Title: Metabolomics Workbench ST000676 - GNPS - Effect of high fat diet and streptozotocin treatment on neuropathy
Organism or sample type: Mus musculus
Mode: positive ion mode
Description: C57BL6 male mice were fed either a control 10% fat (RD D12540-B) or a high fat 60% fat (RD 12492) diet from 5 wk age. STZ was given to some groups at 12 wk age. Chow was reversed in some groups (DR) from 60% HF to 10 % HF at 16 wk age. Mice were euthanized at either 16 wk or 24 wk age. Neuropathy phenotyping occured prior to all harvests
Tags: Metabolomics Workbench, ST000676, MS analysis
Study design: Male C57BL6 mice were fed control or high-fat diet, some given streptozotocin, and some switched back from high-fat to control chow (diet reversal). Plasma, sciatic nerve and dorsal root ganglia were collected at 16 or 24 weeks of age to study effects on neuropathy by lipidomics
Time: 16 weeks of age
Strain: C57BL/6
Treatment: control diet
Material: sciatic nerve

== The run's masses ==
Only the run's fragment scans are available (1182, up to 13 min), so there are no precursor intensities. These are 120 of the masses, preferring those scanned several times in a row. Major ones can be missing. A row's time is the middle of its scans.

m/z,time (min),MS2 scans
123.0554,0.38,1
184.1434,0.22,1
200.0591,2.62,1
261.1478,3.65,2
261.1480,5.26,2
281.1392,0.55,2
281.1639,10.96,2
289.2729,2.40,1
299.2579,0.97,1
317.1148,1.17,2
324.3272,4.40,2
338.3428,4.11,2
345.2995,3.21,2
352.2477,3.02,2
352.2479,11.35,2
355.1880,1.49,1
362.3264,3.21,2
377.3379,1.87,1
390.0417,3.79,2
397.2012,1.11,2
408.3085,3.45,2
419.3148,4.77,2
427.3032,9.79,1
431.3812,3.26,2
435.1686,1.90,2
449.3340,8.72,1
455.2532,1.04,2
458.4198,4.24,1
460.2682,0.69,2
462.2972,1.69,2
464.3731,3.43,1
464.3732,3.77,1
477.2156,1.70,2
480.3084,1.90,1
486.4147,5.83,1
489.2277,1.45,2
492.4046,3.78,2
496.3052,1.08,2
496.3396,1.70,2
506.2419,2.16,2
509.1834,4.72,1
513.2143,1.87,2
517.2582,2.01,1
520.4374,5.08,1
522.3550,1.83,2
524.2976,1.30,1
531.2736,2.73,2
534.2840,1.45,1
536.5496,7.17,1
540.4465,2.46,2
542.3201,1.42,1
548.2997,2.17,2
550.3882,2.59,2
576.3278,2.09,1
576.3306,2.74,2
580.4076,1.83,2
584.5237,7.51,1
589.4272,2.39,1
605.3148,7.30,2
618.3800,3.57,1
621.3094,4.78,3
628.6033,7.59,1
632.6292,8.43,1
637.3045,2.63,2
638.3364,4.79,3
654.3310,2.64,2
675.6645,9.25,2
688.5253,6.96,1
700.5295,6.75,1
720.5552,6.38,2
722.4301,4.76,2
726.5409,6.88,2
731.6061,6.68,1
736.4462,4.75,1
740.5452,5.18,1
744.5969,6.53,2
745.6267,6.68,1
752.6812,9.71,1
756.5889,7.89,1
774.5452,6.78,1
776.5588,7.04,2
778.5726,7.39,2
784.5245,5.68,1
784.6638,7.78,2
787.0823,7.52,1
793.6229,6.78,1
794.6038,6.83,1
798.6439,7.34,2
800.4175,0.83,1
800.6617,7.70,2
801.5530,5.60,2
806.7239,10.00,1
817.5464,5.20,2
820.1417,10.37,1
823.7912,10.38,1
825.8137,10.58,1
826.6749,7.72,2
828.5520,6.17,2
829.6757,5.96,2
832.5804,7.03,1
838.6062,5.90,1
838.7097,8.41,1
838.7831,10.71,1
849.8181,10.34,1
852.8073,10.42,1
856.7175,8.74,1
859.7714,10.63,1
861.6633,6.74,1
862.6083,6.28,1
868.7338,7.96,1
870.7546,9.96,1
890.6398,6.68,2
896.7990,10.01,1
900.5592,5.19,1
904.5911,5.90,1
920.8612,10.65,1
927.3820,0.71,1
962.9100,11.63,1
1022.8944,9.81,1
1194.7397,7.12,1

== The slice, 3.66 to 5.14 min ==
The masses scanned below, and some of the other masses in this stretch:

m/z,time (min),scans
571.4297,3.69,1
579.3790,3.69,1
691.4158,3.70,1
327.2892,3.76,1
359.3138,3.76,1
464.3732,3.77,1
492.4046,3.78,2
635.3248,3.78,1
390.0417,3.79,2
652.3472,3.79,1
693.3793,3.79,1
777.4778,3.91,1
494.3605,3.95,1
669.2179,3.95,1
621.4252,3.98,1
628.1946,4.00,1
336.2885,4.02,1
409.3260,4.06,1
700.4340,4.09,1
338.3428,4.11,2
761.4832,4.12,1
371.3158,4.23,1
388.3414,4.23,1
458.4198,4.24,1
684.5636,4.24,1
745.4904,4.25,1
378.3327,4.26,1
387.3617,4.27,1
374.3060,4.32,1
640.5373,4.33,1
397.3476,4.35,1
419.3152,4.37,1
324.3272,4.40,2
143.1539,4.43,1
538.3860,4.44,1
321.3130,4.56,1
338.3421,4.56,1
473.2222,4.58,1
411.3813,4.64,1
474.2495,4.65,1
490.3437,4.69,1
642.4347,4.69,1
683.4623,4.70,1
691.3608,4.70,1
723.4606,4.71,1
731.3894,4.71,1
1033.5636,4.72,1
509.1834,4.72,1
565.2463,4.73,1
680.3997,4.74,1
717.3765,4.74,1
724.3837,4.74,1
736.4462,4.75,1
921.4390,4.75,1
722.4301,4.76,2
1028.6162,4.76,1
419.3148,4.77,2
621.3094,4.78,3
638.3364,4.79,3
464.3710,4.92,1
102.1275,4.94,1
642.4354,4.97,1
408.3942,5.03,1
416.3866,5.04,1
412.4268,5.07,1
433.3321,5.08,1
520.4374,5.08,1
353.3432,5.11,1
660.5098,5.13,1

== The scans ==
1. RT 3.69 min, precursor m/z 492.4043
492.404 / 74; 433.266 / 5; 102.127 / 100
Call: Best ion formula, uncertain: C30H54NO4+. This scan alone may not settle the call.

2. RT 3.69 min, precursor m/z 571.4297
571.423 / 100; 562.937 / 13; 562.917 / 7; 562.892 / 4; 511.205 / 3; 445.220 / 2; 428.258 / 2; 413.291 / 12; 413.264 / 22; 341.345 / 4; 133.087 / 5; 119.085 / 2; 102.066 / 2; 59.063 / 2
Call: Low-mass fragments fit 133.087 C6H13O3+, 119.085 C9H11+, 102.066 C3H8N3O+. Possible markers: 133.087 (polyethylene glycol unit).

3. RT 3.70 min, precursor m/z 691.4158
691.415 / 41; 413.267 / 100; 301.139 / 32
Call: Best ion formula, uncertain: C40H60NaO8+.

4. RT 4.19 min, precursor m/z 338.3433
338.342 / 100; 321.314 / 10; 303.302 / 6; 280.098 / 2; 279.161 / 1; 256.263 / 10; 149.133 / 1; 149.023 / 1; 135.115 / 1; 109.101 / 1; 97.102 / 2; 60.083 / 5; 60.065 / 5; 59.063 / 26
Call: Fragments: 321.314 C22H41O+, 256.263 C16H34NO+. Ion formula C22H44NO+; adduct and structure open.

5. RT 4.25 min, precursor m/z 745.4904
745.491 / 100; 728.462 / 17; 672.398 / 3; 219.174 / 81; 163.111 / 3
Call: Mass differences fit NH3 to 728.462. Assigned product ions: 728.462 C44H62N3O6+, 219.174 C15H23O+. Tentatively CC(C)(C)c1cc(Cn2c(=O)n(Cc3cc(C(C)(C)C)c(O)c(C(C)(C)C)c3)c(=O)n(Cc3cc(C(C)(C)C)c(O)c(C(C)(C)C)c3)c2=O)ccc1O (C44H61N3O6, [M+NH4]+). Class: Benzene and substituted derivatives.
Possible structures for C44H61N3O6 [M+NH4]+ (probability): CC(C)(C)c1cc(Cn2c(=O)n(Cc3cc(C(C)(C)C)c(O)c(C(C)(C)C)c3)c(=O)n(Cc3cc(C(C)(C)C)c(O)c(C(C)(C)C)c3)c2=O)ccc1O, p=67% | something else, p=33%

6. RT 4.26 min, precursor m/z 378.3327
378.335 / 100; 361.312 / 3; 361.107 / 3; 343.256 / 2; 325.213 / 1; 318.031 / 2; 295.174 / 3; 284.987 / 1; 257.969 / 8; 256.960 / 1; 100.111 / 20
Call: Likely formula C22H45NO2 ([M+Na]+, ion C22H45NNaO2+). Another ion of the same compound would help confirm this.

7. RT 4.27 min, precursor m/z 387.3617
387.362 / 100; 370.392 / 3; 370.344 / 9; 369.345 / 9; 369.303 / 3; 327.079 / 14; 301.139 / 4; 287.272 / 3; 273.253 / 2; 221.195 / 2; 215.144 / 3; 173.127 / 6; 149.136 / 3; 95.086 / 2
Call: Peaks explained: 287.272 C21H35+, 95.086 C7H11+. Best ion formula, uncertain: C27H47O+.

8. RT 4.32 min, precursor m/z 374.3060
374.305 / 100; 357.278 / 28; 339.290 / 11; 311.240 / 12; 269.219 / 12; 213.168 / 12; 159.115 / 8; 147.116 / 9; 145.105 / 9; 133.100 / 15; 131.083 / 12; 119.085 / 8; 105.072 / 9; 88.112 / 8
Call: Mass differences fit NH3 to 357.278. Ion formula C24H40NO2+; adduct and structure open. This scan alone may not settle the call.

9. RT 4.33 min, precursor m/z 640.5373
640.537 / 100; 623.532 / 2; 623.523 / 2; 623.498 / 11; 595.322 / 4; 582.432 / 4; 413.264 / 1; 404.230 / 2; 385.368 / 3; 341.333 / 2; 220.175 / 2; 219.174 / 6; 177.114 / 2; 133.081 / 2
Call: Best ion formula, uncertain: C34H74NO9+. This scan alone may not settle the call.

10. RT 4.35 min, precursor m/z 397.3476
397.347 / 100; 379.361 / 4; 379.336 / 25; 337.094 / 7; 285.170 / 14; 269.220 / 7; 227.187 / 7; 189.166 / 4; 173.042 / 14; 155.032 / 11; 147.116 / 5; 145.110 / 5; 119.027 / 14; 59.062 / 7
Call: Mass differences fit H2O to 379.336. Best ion formula, uncertain: C28H45O+. This scan alone may not settle the call.

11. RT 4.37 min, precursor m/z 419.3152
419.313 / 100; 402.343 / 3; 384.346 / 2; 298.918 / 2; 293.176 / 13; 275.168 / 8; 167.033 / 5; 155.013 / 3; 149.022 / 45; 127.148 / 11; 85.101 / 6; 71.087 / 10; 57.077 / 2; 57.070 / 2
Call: Likely formula C26H42O4 ([M+H]+, ion C26H43O4+). Class: Benzene and substituted derivatives. This scan alone may not settle the call.
Possible structures for C26H42O4 [M+H]+ (probability): Diisononyl phthalate, CC(C)CCCCCCOC(=O)c1ccccc1C(=O)OCCCCCCC(C)C, p=12% | 2-(15-methylheptadecoxycarbonyl)benzoic acid, CCC(C)CCCCCCCCCCCCCCOC(=O)c1ccccc1C(=O)O, p=11% | 2-(16-methylheptadecoxycarbonyl)benzoic acid, CC(C)CCCCCCCCCCCCCCCOC(=O)c1ccccc1C(=O)O, p=8% | bis(4,5-dimethylheptyl) benzene-1,2-dicarboxylate, CCC(C)C(C)CCCOC(=O)c1ccccc1C(=O)OCCCC(C)C(C)CC, p=6% | CCCCCCCCCCCCOC(=O)c1ccccc1C(=O)OC(C)C(C)(C)C, p=4% | something else, p=59%

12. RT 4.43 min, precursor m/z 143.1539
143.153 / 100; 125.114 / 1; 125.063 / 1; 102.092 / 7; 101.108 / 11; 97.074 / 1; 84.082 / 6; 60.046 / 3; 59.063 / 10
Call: Mass differences fit C3H6 to 101.108. Best ion formula, uncertain: C8H19N2+. Another ion of the same compound would help confirm this.

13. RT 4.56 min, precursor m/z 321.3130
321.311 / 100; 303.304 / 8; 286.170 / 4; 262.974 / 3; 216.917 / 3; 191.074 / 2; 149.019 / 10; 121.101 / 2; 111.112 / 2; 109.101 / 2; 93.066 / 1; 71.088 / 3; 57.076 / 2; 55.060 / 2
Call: Low-mass fragments fit 121.101 C9H13+, 109.101 C8H13+.

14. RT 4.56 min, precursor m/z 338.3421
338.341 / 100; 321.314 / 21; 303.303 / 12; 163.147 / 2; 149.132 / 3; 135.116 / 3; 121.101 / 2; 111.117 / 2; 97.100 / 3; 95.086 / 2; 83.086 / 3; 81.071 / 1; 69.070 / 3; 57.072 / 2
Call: Peaks explained: 321.314 C22H41O+, 303.303 C22H39+, 135.116 C10H15+, 83.086 C6H11+. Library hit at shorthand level: FA 22:1 amide | C22H43NO | [M+H]+. Compound class: fatty acid amide.

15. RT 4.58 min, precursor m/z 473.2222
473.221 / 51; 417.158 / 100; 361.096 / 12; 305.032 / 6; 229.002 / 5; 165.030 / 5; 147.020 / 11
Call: Mass differences fit C4H8 to 417.158. Ranked ion formulas (unconfirmed): C23H39O6P2+, score 0.10.

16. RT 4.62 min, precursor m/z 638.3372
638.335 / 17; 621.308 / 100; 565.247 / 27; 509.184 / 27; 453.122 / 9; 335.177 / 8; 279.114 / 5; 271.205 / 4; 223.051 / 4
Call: Mass differences fit NH3 to 621.308. Fragments: 621.308 C33H51O7P2+, 565.247 C29H43O7P2+, 509.184 C25H35O7P2+. Best ion formula, uncertain: C33H54NO7P2+.
Possible structures for C33H50O7P2 [M+NH4]+ (probability): CC(C)(C)c1ccc(OP2OCC3(CO2)COP(=O)(Oc2ccc(C(C)(C)C)cc2C(C)(C)C)OC3)c(C(C)(C)C)c1, p=39% | something else, p=61%

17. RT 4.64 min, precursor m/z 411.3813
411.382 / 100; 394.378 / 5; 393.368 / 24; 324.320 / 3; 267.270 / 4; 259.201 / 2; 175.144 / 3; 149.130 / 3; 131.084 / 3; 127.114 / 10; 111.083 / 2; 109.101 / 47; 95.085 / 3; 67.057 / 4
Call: Best ion formula, uncertain: C26H51O3+. This scan alone may not settle the call.

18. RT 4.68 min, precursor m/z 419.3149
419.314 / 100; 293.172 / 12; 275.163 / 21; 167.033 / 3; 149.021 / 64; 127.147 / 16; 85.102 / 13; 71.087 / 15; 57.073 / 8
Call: Ion formula C26H43O4+; adduct and structure open. This scan alone may not settle the call.

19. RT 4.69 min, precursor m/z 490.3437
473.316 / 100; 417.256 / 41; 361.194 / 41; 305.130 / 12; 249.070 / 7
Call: Mass differences fit NH3 to 473.316. Peaks explained: 473.316 C29H46O3P+, 417.256 C25H38O3P+, 361.194 C21H30O3P+, 305.130 C17H22O3P+. Best ion formula, uncertain: C29H49NO3P+. Class: Benzene and substituted derivatives.

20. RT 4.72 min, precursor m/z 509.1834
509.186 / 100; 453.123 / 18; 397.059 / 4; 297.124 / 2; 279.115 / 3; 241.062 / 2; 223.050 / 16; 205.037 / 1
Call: Likely metal adduct ion.

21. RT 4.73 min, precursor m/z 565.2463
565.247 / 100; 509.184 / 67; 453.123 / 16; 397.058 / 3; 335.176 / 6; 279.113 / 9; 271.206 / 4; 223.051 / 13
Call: Mass differences fit C4H8 to 509.184. Peaks explained: 509.184 C25H35O7P2+, 453.123 C21H27O7P2+, 279.113 C15H20O3P+, 223.051 C11H12O3P+. Best ion formula, uncertain: C29H43O7P2+.

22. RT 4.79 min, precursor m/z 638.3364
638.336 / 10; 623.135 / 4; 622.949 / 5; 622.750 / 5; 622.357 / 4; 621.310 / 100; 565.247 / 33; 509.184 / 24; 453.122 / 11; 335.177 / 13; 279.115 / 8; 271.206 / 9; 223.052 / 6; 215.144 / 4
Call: Mass differences fit NH3 to 621.310. Fragment formulas: 621.310 C33H51O7P2+, 565.247 C29H43O7P2+, 509.184 C25H35O7P2+, 453.122 C21H27O7P2+, 271.206 C19H27O+, 223.052 C11H12O3P+. Best ion formula, uncertain: C33H54NO7P2+.
Possible structures for C33H50O7P2 [M+NH4]+ (probability): CC(C)(C)c1ccc(OP2OCC3(CO2)COP(=O)(Oc2ccc(C(C)(C)C)cc2C(C)(C)C)OC3)c(C(C)(C)C)c1, p=39% | something else, p=61%

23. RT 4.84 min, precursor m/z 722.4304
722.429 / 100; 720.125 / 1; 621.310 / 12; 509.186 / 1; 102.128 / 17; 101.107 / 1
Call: Low-mass fragments fit 102.128 C6H16N+. Ranked ion formulas (unconfirmed): C35H64NO14+, score 0.24.

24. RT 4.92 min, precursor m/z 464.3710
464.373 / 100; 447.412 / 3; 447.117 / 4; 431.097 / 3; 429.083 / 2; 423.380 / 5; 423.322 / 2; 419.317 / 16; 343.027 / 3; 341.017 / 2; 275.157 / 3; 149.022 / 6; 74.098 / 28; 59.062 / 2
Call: Best ion formula, uncertain: C28H50NO4+. This scan alone may not settle the call.

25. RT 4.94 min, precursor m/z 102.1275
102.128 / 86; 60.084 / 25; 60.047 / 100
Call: Best ion formula, uncertain: C6H16N+.

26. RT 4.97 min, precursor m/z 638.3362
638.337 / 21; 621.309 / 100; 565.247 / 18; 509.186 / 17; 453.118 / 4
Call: Mass differences fit NH3 to 621.309. Fragment formulas: 621.309 C33H51O7P2+, 565.247 C29H43O7P2+, 509.186 C25H35O7P2+. Best ion formula, uncertain: C33H54NO7P2+.

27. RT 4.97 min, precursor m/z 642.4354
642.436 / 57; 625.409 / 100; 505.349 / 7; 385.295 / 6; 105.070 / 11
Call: Mass differences fit NH3 to 625.409. Assigned product ions: 625.409 C38H57O7+, 505.349 C30H49O6+, 105.070 C8H9+. Best ion formula, uncertain: C38H60NO7+.
Possible structures for C38H56O7 [M+NH4]+ (probability): CCCCCCCCCCCCCCCC(=O)OCC(O)C1OC(c2ccc(C)cc2)OC2COC(c3ccc(C)cc3)OC21 (in silico), p=10% | something else, p=90%

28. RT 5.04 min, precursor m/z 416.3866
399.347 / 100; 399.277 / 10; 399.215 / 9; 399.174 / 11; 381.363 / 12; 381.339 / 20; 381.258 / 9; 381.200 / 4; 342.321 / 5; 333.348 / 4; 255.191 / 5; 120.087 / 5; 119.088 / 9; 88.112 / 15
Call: Best ion formula, uncertain: C28H50NO+. This scan alone may not settle the call.

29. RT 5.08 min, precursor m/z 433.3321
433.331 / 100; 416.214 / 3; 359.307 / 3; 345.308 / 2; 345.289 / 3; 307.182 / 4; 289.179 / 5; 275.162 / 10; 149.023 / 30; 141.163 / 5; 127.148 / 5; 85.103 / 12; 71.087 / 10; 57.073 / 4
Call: Likely formula C27H44O4 ([M+H]+, ion C27H45O4+). Class: Benzene and substituted derivatives. This scan alone may not settle the call.

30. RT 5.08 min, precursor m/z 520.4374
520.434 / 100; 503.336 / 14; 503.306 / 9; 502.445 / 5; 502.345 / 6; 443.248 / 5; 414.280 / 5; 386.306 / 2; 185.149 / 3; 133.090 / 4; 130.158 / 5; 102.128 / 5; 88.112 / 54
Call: Low-mass fragments fit 130.158 C8H20N+, 102.128 C6H16N+, 88.112 C5H14N+. Ranked ion formulas (unconfirmed): C32H58NO4+, score 0.13.

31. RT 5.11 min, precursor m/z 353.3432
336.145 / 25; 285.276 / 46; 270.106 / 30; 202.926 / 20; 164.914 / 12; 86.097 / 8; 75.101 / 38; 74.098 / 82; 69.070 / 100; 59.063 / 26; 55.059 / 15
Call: Best ion formula, uncertain: C23H45O2+. This scan alone may not settle the call.

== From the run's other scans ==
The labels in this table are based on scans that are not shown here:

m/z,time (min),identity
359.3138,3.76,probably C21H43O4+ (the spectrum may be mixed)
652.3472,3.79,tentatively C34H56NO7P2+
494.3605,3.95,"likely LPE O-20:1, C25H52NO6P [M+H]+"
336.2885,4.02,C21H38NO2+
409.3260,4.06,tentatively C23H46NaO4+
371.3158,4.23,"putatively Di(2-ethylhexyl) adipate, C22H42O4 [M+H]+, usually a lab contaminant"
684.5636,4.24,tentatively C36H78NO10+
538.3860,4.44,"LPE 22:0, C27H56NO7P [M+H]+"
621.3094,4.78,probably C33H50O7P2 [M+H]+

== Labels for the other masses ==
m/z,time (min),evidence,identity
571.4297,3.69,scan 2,unknown
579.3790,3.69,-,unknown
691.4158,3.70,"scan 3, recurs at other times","tentatively C40H60NaO8+ (perhaps background, or a peak's tail)"
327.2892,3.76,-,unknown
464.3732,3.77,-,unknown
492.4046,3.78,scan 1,tentatively C30H54NO4+
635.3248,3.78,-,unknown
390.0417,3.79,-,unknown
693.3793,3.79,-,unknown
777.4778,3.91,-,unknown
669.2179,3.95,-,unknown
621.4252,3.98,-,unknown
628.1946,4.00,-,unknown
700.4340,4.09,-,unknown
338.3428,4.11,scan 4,probably C22H44NO+
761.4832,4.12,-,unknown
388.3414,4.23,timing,"probably [M+NH4]+ of the molecule that gives 371.3158 (putatively Di(2-ethylhexyl) adipate), usually a lab contaminant"
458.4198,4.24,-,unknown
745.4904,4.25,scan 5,"tentatively CC(C)(C)c1cc(Cn2c(=O)n(Cc3cc(C(C)(C)C)c(O)c(C(C)(C)C)c3)c(=O)n(Cc3cc(C(C)(C)C)c(O)c(C(C)(C)C)c3)c2=O)ccc1O, C44H61N3O6 [M+NH4]+, usually a lab contaminant"
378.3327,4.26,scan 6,probably C22H45NO2 [M+Na]+
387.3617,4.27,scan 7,tentatively C27H47O+
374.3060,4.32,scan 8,probably C24H40NO2+
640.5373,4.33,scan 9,tentatively C34H74NO9+
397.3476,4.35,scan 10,tentatively C28H45O+
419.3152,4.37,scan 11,probably C26H42O4 [M+H]+
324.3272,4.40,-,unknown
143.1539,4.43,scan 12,tentatively C8H19N2+
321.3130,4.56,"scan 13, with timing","probably [M+H-NH3]+ of the molecule that gives 338.3421 (putatively FA 22:1 amide), usually a lab contaminant"
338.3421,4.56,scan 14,"putatively FA 22:1 amide, C22H43NO [M+H]+, usually a lab contaminant"
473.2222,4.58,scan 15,unknown
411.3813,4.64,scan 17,tentatively C26H51O3+
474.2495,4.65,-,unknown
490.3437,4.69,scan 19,tentatively C29H49NO3P+
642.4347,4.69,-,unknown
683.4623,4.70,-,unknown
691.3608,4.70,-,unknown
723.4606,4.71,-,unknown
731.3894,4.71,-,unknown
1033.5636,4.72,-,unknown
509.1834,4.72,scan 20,probably a metal adduct ion
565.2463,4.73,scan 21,tentatively C29H43O7P2+
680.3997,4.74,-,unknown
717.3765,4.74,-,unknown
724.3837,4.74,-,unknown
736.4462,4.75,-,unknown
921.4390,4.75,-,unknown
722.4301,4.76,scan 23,unknown
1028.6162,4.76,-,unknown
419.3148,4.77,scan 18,probably C26H43O4+
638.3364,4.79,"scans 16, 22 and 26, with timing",probably [M+NH4]+ of the molecule that gives 621.3094 (C33H50O7P2)
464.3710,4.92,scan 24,tentatively C28H50NO4+
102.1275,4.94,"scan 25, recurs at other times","tentatively C6H16N+ (perhaps background, or a peak's tail)"
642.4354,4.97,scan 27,tentatively C38H60NO7+
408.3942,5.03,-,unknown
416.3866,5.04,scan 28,tentatively C28H50NO+
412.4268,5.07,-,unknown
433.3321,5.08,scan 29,probably C27H44O4 [M+H]+
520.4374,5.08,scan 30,unknown
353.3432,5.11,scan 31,tentatively C23H45O2+
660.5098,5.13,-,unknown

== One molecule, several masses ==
- At 4.23 min, 2 masses probably come from one molecule, putatively Di(2-ethylhexyl) adipate (C22H42O4), usually a lab contaminant: 371.3158 [M+H]+ and 388.3414 [M+NH4]+.
- At 4.56 min, 2 masses probably come from one molecule, putatively FA 22:1 amide (C22H43NO), usually a lab contaminant: 338.3421 [M+H]+ and 321.3130 [M+H-NH3]+.
- At 4.78 min, 2 masses probably come from one molecule, C33H50O7P2: 621.3094 [M+H]+ and 638.3364 [M+NH4]+.